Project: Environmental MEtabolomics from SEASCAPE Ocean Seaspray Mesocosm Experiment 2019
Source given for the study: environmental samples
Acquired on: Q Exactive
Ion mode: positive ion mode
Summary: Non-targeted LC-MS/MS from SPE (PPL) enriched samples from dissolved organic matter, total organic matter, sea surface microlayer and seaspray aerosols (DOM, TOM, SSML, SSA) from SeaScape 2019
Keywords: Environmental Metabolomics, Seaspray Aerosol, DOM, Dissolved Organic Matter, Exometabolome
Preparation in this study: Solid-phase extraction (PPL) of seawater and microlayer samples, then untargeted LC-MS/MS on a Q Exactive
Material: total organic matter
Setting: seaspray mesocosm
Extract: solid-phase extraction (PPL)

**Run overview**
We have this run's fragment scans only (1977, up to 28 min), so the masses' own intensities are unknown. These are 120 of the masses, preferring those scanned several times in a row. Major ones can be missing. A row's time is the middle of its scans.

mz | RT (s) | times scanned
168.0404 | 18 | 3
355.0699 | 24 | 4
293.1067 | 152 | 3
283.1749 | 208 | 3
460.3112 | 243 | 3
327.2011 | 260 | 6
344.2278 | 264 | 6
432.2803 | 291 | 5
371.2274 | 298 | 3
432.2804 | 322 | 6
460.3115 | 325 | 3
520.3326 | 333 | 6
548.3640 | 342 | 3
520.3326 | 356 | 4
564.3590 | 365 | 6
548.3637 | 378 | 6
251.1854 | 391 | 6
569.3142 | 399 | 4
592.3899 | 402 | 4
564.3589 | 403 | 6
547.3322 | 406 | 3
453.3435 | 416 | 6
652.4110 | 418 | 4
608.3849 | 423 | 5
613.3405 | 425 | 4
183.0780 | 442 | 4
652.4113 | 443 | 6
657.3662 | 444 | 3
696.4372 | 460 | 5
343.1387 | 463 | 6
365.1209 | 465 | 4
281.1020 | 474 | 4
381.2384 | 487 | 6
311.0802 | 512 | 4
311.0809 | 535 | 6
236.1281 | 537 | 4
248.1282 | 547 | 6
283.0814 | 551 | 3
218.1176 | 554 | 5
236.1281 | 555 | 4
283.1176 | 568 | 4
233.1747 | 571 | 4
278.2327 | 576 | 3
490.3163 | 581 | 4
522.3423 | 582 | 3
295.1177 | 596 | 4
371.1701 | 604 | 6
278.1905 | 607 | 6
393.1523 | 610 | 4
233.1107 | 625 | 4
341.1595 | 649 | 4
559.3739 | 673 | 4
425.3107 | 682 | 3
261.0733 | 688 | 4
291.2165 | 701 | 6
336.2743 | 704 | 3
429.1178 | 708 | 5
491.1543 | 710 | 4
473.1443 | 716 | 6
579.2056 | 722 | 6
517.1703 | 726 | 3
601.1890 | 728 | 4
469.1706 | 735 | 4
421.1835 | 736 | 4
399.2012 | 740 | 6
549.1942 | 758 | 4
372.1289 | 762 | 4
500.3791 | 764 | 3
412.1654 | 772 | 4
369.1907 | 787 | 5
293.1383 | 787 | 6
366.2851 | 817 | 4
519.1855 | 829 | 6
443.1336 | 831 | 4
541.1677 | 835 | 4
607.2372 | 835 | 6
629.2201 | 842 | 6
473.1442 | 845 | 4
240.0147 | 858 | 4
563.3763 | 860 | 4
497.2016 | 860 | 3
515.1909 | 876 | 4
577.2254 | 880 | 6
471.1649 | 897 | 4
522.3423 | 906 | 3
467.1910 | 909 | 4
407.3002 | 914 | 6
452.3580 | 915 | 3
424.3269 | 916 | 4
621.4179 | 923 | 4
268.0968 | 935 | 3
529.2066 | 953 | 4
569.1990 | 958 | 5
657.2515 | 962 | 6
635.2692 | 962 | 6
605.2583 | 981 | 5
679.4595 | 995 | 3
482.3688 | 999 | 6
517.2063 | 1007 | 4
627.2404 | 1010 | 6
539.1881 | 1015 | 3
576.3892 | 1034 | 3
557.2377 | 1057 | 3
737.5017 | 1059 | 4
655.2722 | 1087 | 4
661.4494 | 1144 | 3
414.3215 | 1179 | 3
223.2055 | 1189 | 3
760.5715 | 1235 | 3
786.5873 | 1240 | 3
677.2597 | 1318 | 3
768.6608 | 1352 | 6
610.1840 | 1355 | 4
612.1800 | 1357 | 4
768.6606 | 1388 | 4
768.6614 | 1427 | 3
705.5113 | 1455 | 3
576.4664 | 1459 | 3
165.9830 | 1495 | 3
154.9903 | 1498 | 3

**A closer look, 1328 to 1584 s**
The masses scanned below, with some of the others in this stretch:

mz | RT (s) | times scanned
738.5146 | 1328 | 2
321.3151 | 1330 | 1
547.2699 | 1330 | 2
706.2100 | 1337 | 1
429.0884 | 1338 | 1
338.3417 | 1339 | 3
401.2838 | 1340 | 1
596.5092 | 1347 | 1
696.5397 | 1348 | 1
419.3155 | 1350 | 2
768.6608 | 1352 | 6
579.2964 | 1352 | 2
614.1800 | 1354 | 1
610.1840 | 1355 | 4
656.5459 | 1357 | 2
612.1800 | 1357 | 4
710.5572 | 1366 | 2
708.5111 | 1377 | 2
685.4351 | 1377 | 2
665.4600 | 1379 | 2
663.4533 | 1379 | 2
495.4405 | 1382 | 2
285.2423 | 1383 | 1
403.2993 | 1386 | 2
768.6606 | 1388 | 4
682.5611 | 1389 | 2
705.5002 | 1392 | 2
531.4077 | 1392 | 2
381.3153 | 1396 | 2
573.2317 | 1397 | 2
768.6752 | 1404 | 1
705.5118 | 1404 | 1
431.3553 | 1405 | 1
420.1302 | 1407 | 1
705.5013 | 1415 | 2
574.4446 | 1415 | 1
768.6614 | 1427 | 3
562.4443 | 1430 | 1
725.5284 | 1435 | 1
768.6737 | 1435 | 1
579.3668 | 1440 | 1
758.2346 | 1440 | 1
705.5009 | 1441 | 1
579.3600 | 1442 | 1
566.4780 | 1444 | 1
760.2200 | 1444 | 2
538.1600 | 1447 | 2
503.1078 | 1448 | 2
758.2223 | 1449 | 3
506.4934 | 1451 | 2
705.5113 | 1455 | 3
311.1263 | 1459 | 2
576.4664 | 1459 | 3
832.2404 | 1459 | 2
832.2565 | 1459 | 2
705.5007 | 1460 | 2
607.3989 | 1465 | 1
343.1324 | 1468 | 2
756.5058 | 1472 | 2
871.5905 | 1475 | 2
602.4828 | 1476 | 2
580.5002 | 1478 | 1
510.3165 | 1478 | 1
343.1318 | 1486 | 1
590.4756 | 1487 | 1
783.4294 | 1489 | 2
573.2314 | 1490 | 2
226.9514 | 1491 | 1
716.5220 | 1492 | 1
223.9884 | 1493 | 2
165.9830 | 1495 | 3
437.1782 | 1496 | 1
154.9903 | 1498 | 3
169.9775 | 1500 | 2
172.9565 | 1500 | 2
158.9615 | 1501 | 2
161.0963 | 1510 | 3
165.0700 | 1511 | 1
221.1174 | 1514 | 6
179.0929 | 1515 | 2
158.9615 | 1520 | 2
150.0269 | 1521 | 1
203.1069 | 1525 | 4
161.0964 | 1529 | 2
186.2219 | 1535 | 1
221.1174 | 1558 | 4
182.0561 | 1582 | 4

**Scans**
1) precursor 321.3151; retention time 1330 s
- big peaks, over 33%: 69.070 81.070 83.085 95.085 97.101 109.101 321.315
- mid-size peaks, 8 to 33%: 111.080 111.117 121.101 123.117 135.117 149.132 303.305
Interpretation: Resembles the [M+H-H2O]+ spectrum of FA 18:1 (m/z 265.2526); the precursor differs by +C4H8. Ion formula C22H41O+. Reads as C4H8 more (longer chain).
Peaks: 69.070 = C5H9+ | 81.070 = C6H9+ | 83.085 = C6H11+ | 95.085 = C7H11+ | 97.101 = C7H13+ | 109.101 = C8H13+ | 111.080 = C7H11O+ | 111.117 = C8H15+ | 121.101 = C9H13+ | 123.117 = C9H15+ loss of C13H26O | 135.117 = C10H15+ loss of C12H26O | 149.132 = C11H17+ loss of C11H24O | 303.305 = C22H39+ loss of H2O | 321.315 = C22H41O+ (precursor)

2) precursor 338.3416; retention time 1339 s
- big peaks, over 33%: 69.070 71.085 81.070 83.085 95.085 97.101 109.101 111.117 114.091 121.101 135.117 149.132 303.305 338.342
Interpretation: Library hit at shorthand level: FA 22:1 amide | C22H43NO | [M+H]+. Belongs to fatty acid amide.
Peaks: 69.070 = C5H9+ | 71.085 = C5H11+ | 81.070 = C6H9+ | 83.085 = C6H11+ | 95.085 = C7H11+ | 97.101 = C7H13+ | 109.101 = C8H13+ | 111.117 = C8H15+ | 114.091 = C6H12NO+ | 121.101 = C9H13+ | 135.117 = C10H15+ | 149.132 = C11H17+ | 303.305 = C22H39+ loss of H2O + NH3 | 338.342 = C22H44NO+ (precursor)

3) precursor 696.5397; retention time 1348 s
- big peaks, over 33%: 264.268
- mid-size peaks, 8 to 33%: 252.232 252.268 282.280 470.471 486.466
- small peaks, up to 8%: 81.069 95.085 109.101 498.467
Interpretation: Level 3: HexCer 18:1;O2/16:2 | C40H73NO8 | [M+H]+.
Peaks: 95.085 = C7H11+ | 252.232 = C16H30NO+ | 252.268 = C17H34N+ | 264.268 = C18H34N+ | 282.280 = C18H36NO+ | 470.471 = C33H60N+ | 486.466 = C33H60NO+ | 498.467 = C34H60NO+ loss of C6H14O7

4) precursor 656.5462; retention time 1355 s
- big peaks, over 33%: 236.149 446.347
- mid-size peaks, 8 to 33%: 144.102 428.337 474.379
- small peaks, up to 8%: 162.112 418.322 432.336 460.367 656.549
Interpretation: Lipid: DGTS 28:0 (C38H73NO7, [M+H]+). Sum composition; the individual chains are not resolved.
Peaks: 144.102 = C7H14NO2+ | 162.112 = C7H16NO3+ | 236.149 = C10H22NO5+ | 428.337 = C24H46NO5+ | 446.347 = C24H48NO6+ | 474.379 = C26H52NO6+ loss of C12H22O | 656.549 = C38H74NO7+ (precursor)

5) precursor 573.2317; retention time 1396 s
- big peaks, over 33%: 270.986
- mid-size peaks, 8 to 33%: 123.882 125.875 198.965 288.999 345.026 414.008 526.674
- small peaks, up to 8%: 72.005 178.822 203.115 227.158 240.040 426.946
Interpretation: Best ion formula, uncertain: C28H38NaO11+. A better scan would help confirm this.

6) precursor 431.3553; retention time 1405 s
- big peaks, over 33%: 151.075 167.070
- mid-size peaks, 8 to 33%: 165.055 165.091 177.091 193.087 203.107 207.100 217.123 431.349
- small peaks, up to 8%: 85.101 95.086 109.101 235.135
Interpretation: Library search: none. Ranked ion formulas (unconfirmed): C25H51O3S+, score 0.16. Low-mass fragments fit 167.070 C9H11O3+, 165.091 C10H13O2+, 151.075 C9H11O2+, 109.101 C8H13+, 95.086 C7H11+, 85.101 C6H13+.

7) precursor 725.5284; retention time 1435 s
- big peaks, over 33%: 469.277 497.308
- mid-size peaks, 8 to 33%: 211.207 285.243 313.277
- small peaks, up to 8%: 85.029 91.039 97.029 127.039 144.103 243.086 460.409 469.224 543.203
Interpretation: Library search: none. No confident formula. Low-mass fragments fit 127.039 C6H7O3+, 97.029 C5H5O2+, 91.039 C3H7O3+, 85.029 C4H5O2+.

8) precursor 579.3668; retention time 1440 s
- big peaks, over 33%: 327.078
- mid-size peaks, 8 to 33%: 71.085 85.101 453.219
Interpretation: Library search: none. No confident formula. Low-mass fragments fit 85.101 C6H13+, 71.085 C5H11+.

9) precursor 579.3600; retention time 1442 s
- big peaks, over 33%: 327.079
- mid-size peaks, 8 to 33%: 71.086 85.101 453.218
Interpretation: Ion C36H52O4P+, likely [M+H]+ of C36H51O4P; structure open. Class: Organic phosphoric acids and derivatives.
Peaks: 71.086 = C5H11+ | 85.101 = C6H13+ | 327.079 = C18H16O4P+ | 453.218 = C27H34O4P+ loss of C9H18
Candidates for C36H51O4P [M+H]+, with the chance of each: bis(4-nonylphenyl) phenyl phosphate, CCCCCCCCCc1ccc(OP(=O)(Oc2ccccc2)Oc2ccc(CCCCCCCCC)cc2)cc1, p=5% | bis(2-nonylphenyl) phenyl phosphate, CCCCCCCCCc1ccccc1OP(=O)(Oc1ccccc1)Oc1ccccc1CCCCCCCCC, p=5% | not listed, p=90%

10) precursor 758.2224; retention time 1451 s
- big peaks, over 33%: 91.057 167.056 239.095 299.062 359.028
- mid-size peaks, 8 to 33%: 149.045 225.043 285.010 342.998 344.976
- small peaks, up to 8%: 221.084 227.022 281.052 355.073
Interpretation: Likely siloxane background ion.

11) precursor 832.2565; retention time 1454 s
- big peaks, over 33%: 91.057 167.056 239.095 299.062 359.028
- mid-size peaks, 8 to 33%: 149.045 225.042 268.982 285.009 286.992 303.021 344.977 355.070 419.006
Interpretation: Likely siloxane background ion.

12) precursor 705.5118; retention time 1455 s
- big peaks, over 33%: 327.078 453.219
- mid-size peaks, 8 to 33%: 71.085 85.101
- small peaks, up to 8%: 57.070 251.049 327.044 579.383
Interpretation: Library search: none. No confident formula. Low-mass fragments fit 85.101 C6H13+, 71.085 C5H11+.

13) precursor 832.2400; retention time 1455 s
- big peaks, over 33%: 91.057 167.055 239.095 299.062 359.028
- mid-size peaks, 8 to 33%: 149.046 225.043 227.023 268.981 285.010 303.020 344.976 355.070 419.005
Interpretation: Likely siloxane background ion.

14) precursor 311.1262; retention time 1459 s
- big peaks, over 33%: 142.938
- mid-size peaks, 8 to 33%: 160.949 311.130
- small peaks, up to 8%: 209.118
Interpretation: Best ion formula, uncertain: C14H28ClOS2+. A better scan would help confirm this.
Peaks: 142.938 = C2H4ClOS2+ loss of C12H24 | 311.130 = C14H28ClOS2+ (precursor)

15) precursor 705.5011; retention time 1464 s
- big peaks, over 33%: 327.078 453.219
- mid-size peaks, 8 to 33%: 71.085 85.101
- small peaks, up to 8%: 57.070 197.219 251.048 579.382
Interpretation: Best ion formula, uncertain: C45H70O4P+.
Peaks: 71.085 = C5H11+ | 85.101 = C6H13+ | 327.078 = C18H16O4P+ | 453.219 = C27H34O4P+
Candidates for C45H69O4P [M+H]+, with the chance of each: tris(2-nonylphenyl) phosphate, CCCCCCCCCc1ccccc1OP(=O)(Oc1ccccc1CCCCCCCCC)Oc1ccccc1CCCCCCCCC, p=9% | tris[2-(7-methyloctyl)phenyl] phosphate, CC(C)CCCCCCc1ccccc1OP(=O)(Oc1ccccc1CCCCCCC(C)C)Oc1ccccc1CCCCCCC(C)C, p=7% | tris(4-nonylphenyl) phosphate, CCCCCCCCCc1ccc(OP(=O)(Oc2ccc(CCCCCCCCC)cc2)Oc2ccc(CCCCCCCCC)cc2)cc1, p=7% | CCCCCCC(C)(C)c1ccc(OP(=O)(Oc2ccc(C(C)(C)CCCCCC)cc2)Oc2ccc(C(C)(C)CCCCCC)cc2)cc1 (in silico), p=4% | not listed, p=73%

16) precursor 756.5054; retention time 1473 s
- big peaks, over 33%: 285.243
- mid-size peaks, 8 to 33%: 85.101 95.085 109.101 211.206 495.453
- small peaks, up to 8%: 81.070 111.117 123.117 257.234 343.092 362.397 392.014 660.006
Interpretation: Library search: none. No confident formula. Low-mass fragments fit 123.117 C9H15+, 111.117 C8H15+, 109.101 C8H13+, 95.085 C7H11+, 85.101 C6H13+, 81.070 C6H9+.

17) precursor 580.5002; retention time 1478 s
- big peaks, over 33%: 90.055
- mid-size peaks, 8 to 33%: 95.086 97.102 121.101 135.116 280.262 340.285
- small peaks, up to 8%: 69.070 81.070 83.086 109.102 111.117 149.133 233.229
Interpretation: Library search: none. No confident formula. Low-mass fragments fit 135.116 C10H15+, 121.101 C9H13+, 111.117 C8H15+, 95.086 C7H11+, 90.055 C3H8NO2+, 83.086 C6H11+.

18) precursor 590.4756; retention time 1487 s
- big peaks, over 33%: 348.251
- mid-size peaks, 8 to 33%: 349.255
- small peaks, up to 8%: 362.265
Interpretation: [M+Na]+ of C34H65NO5; a weak lead is CC(C)CCCCCCCCCCCC(=O)OC(CCCCCCCCCCCC(C)C)CC(=O)NCC(=O)O or something close to it. Class: Carboxylic acids and derivatives. This ion alone may not settle the call.
Peaks: 348.251 = C19H35NNaO3+

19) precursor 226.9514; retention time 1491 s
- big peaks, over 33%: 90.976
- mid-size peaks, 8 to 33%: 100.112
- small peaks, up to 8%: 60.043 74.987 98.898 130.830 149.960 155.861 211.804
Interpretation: Likely salt cluster ion.

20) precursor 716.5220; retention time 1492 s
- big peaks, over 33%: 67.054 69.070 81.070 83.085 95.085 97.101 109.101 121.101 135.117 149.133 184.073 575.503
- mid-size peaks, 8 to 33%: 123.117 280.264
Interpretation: Ion formula C39H75NO8P+; adduct and structure open. Class: Glycerophospholipids.
Peaks: 67.054 = C5H7+ | 69.070 = C5H9+ | 81.070 = C6H9+ | 83.085 = C6H11+ | 95.085 = C7H11+ | 97.101 = C7H13+ | 109.101 = C8H13+ | 121.101 = C9H13+ | 123.117 = C9H15+ | 135.117 = C10H15+ | 149.133 = C11H17+ | 184.073 = C5H15NO4P+ | 280.264 = C18H34NO+ | 575.503 = C37H67O4+ loss of C2H8NO4P

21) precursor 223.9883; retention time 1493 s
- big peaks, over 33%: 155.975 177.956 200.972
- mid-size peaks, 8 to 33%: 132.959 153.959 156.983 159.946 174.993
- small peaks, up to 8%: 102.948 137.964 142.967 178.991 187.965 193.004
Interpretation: Likely inorganic or metal-containing ion.

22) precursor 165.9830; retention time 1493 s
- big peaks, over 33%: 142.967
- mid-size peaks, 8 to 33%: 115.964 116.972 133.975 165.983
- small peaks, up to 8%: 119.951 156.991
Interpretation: Likely inorganic or metal-containing ion.

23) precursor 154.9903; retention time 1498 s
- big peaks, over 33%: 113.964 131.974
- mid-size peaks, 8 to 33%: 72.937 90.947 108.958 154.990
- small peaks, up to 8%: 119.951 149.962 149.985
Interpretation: Likely inorganic or metal-containing ion.

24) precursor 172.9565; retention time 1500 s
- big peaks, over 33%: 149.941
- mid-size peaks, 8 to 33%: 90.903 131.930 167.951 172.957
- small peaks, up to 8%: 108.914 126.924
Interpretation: Likely inorganic or metal-containing ion.

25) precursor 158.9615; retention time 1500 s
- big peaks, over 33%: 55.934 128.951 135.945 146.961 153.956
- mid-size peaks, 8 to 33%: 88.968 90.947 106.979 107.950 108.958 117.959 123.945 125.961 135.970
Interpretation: Likely salt cluster ion.

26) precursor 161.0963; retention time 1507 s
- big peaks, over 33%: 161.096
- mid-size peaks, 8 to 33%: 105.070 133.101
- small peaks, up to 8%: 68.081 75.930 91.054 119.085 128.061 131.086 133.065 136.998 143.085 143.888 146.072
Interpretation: Ion formula C11H13O+; adduct and structure open.
Peaks: 91.054 = C7H7+ loss of C4H6O | 105.070 = C8H9+ loss of C3H4O | 119.085 = C9H11+ loss of C2H2O | 131.086 = C10H11+ loss of CH2O | 133.065 = C9H9O+ loss of C2H4 | 133.101 = C10H13+ loss of CO | 143.085 = C11H11+ loss of H2O | 146.072 = C10H10O+• | 161.096 = C11H13O+ (precursor)

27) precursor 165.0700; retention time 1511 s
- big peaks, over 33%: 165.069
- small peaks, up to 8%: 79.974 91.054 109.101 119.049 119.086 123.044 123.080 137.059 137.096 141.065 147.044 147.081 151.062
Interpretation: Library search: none. No confident formula.

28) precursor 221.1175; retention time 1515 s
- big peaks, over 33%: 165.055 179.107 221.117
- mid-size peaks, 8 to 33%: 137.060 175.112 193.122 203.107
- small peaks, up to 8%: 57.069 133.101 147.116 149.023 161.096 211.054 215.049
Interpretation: Ion formula C13H17O3+; adduct and structure open.
Peaks: 133.101 = C10H13+ loss of C3H4O3 | 137.060 = C8H9O2+ loss of C5H8O | 147.116 = C11H15+ loss of C2H2O3 | 161.096 = C11H13O+ loss of C2H4O2 | 165.055 = C9H9O3+ loss of C4H8 | 175.112 = C12H15O+ loss of CH2O2 | 179.107 = C11H15O2+ loss of C2H2O | 193.122 = C12H17O2+ loss of CO | 203.107 = C13H15O2+ loss of H2O | 221.117 = C13H17O3+ (precursor)

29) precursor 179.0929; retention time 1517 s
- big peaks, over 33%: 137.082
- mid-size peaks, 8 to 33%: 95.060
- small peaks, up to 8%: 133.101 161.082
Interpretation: Ion formula C8H11N4O+; adduct and structure open.
Peaks: 95.060 = C5H7N2+ loss of C3H4N2O | 137.082 = C6H9N4+ loss of C2H2O

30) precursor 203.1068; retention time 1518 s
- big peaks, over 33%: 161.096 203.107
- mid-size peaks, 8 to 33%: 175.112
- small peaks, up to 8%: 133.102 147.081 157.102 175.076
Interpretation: Ion formula C13H15O2+; adduct and structure open.
Peaks: 133.102 = C10H13+ loss of C3H2O2 | 161.096 = C11H13O+ loss of C2H2O | 175.112 = C12H15O+ loss of CO | 203.107 = C13H15O2+ (precursor)

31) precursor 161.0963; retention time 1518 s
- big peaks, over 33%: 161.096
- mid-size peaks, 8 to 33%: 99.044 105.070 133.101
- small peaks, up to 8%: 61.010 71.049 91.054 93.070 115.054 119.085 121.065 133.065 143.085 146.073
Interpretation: Ion formula C11H13O+; adduct and structure open.
Peaks: 71.049 = C4H7O+ loss of C7H6 | 91.054 = C7H7+ loss of C4H6O | 93.070 = C7H9+ loss of C4H4O | 105.070 = C8H9+ loss of C3H4O | 115.054 = C9H7+ loss of C2H6O | 119.085 = C9H11+ loss of C2H2O | 121.065 = C8H9O+ loss of C3H4 | 133.065 = C9H9O+ loss of C2H4 | 133.101 = C10H13+ loss of CO | 143.085 = C11H11+ loss of H2O | 146.073 = C10H10O+• | 161.096 = C11H13O+ (precursor)

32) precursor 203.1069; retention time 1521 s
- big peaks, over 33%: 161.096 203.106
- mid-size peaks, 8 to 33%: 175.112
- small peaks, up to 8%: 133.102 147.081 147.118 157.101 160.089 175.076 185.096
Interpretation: Ion formula C13H15O2+; adduct and structure open.
Peaks: 157.101 = C12H13+ loss of CH2O2 | 161.096 = C11H13O+ loss of C2H2O | 175.076 = C11H11O2+ loss of C2H4 | 175.112 = C12H15O+ loss of CO | 203.106 = C13H15O2+ (precursor)

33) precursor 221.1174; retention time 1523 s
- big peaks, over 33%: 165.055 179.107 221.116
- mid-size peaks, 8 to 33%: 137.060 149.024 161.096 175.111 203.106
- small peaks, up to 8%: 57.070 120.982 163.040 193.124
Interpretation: Ion formula C13H17O3+; adduct and structure open.
Peaks: 57.070 = C4H9+ loss of C9H8O3 | 137.060 = C8H9O2+ loss of C5H8O | 149.024 = C8H5O3+ loss of C5H12 | 161.096 = C11H13O+ loss of C2H4O2 | 165.055 = C9H9O3+ loss of C4H8 | 175.111 = C12H15O+ loss of CH2O2 | 179.107 = C11H15O2+ loss of C2H2O | 203.106 = C13H15O2+ loss of H2O | 221.116 = C13H17O3+ (precursor)

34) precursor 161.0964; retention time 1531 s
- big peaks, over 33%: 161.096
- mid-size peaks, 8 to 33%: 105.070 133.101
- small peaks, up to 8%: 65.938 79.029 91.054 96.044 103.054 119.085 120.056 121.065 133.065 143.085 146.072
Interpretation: Ion formula C11H13O+; adduct and structure open.
Peaks: 91.054 = C7H7+ loss of C4H6O | 103.054 = C8H7+ loss of C3H6O | 105.070 = C8H9+ loss of C3H4O | 119.085 = C9H11+ loss of C2H2O | 120.056 = C8H8O+• | 121.065 = C8H9O+ loss of C3H4 | 133.065 = C9H9O+ loss of C2H4 | 133.101 = C10H13+ loss of CO | 143.085 = C11H11+ loss of H2O | 146.072 = C10H10O+• | 161.096 = C11H13O+ (precursor)

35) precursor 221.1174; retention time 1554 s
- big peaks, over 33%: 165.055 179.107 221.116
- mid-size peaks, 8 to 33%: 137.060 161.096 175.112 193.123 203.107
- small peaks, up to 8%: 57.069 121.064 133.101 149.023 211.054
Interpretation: Ion formula C13H17O3+; adduct and structure open.
Peaks: 121.064 = C8H9O+ loss of C5H8O2 | 133.101 = C10H13+ loss of C3H4O3 | 137.060 = C8H9O2+ loss of C5H8O | 149.023 = C8H5O3+ loss of C5H12 | 161.096 = C11H13O+ loss of C2H4O2 | 165.055 = C9H9O3+ loss of C4H8 | 175.112 = C12H15O+ loss of CH2O2 | 179.107 = C11H15O2+ loss of C2H2O | 193.123 = C12H17O2+ loss of CO | 203.107 = C13H15O2+ loss of H2O | 221.116 = C13H17O3+ (precursor)

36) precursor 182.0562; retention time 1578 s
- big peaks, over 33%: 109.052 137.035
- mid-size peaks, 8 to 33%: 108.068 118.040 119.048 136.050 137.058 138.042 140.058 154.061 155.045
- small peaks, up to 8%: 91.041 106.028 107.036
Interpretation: Ion C7H8N3O3+, likely [M+H]+ of C7H7N3O3; structure open. Class: Benzene and substituted derivatives.
Peaks: 106.028 = C6H4NO+ loss of CH4N2O2 | 108.068 = C6H8N2+• | 109.052 = C6H7NO+• | 118.040 = C6H4N3+ loss of CH2O2 + H2O | 119.048 = C6H5N3+• | 136.050 = C6H6N3O+ loss of CH2O2 | 137.035 = C6H5N2O2+ loss of CH3NO | 137.058 = C6H7N3O+• | 138.042 = C6H6N2O2+• | 140.058 = C6H8N2O2+• | 154.061 = C6H8N3O2+ loss of CO | 155.045 = C6H7N2O3+ loss of HCN
Candidates for C7H7N3O3 [M+H]+, with the chance of each: N-(4-nitroanilino)formamide, O=CNNc1ccc([N+](=O)[O-])cc1, p=7% | N-(2-nitroanilino)formamide, O=CNNc1ccccc1[N+](=O)[O-], p=5% | not listed, p=88%

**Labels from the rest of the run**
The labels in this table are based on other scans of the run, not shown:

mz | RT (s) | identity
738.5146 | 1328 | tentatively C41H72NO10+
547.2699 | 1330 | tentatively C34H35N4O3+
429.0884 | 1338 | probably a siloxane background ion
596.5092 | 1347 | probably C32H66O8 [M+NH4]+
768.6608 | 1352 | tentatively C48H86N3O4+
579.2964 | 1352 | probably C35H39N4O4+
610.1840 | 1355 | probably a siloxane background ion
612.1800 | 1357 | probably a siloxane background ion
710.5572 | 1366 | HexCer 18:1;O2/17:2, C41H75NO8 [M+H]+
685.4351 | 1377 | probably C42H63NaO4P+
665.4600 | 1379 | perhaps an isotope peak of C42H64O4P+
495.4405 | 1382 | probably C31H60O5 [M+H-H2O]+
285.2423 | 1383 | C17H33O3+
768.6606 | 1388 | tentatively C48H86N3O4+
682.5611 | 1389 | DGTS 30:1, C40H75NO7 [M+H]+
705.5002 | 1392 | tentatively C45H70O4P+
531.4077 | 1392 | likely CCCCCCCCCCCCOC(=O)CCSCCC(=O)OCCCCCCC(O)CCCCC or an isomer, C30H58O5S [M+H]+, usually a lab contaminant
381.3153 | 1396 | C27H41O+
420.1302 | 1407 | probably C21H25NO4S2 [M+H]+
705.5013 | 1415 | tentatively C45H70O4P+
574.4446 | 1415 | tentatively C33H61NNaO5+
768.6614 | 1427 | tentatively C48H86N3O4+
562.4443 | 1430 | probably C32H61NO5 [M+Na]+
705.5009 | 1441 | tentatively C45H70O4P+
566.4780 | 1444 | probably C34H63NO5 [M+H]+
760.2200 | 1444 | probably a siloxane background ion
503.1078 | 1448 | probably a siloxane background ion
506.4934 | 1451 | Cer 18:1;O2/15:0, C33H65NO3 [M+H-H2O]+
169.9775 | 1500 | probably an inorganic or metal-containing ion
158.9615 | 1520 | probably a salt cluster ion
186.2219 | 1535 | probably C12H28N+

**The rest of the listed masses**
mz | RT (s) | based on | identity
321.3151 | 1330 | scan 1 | C22H41O+
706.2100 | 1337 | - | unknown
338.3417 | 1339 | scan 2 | putatively FA 22:1 amide, C22H43NO [M+H]+, usually a lab contaminant
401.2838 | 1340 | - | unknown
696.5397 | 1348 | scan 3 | HexCer 18:1;O2/16:2, C40H73NO8 [M+H]+
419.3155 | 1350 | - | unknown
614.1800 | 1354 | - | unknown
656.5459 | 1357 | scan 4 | DGTS 28:0, C38H73NO7 [M+H]+
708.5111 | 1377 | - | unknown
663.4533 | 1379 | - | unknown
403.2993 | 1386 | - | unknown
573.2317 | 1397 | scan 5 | tentatively C28H38NaO11+
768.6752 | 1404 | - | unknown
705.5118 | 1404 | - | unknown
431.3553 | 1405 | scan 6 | unknown
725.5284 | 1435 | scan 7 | unknown
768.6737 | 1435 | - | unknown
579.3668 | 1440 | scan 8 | unknown
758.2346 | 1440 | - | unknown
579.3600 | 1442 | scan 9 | probably C36H51O4P [M+H]+
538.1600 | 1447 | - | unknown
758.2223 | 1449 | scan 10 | probably a siloxane background ion
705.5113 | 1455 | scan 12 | unknown
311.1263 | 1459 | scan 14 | tentatively C14H28ClOS2+
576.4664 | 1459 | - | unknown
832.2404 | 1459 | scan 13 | probably a siloxane background ion
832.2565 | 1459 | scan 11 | probably a siloxane background ion
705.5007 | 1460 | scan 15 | tentatively C45H70O4P+
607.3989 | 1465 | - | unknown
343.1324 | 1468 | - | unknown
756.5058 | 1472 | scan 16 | unknown
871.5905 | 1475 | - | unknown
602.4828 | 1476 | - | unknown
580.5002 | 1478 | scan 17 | unknown
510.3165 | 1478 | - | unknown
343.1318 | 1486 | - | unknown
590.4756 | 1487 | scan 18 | tentatively CC(C)CCCCCCCCCCCC(=O)OC(CCCCCCCCCCCC(C)C)CC(=O)NCC(=O)O or an isomer, C34H65NO5 [M+Na]+
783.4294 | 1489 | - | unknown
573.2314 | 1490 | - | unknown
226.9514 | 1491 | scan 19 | probably a salt cluster ion
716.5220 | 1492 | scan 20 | C39H75NO8P+
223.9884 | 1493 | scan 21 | probably an inorganic or metal-containing ion
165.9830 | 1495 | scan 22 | probably an inorganic or metal-containing ion
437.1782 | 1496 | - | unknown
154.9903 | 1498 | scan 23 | probably an inorganic or metal-containing ion
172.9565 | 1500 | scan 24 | probably an inorganic or metal-containing ion
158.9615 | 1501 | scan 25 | probably a salt cluster ion
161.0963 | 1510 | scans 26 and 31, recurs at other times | C11H13O+ (perhaps background, or a peak's tail)
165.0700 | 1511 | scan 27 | unknown
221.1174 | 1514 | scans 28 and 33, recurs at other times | C13H17O3+ (perhaps background, or a peak's tail)
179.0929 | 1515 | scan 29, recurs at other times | C8H11N4O+ (perhaps background, or a peak's tail)
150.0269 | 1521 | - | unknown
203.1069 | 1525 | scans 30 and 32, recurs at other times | C13H15O2+ (perhaps background, or a peak's tail)
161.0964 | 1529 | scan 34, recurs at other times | C11H13O+ (perhaps background, or a peak's tail)
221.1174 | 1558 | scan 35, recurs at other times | C13H17O3+ (perhaps background, or a peak's tail)
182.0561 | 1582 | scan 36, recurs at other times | probably C7H7N3O3 [M+H]+ (perhaps background, or a peak's tail)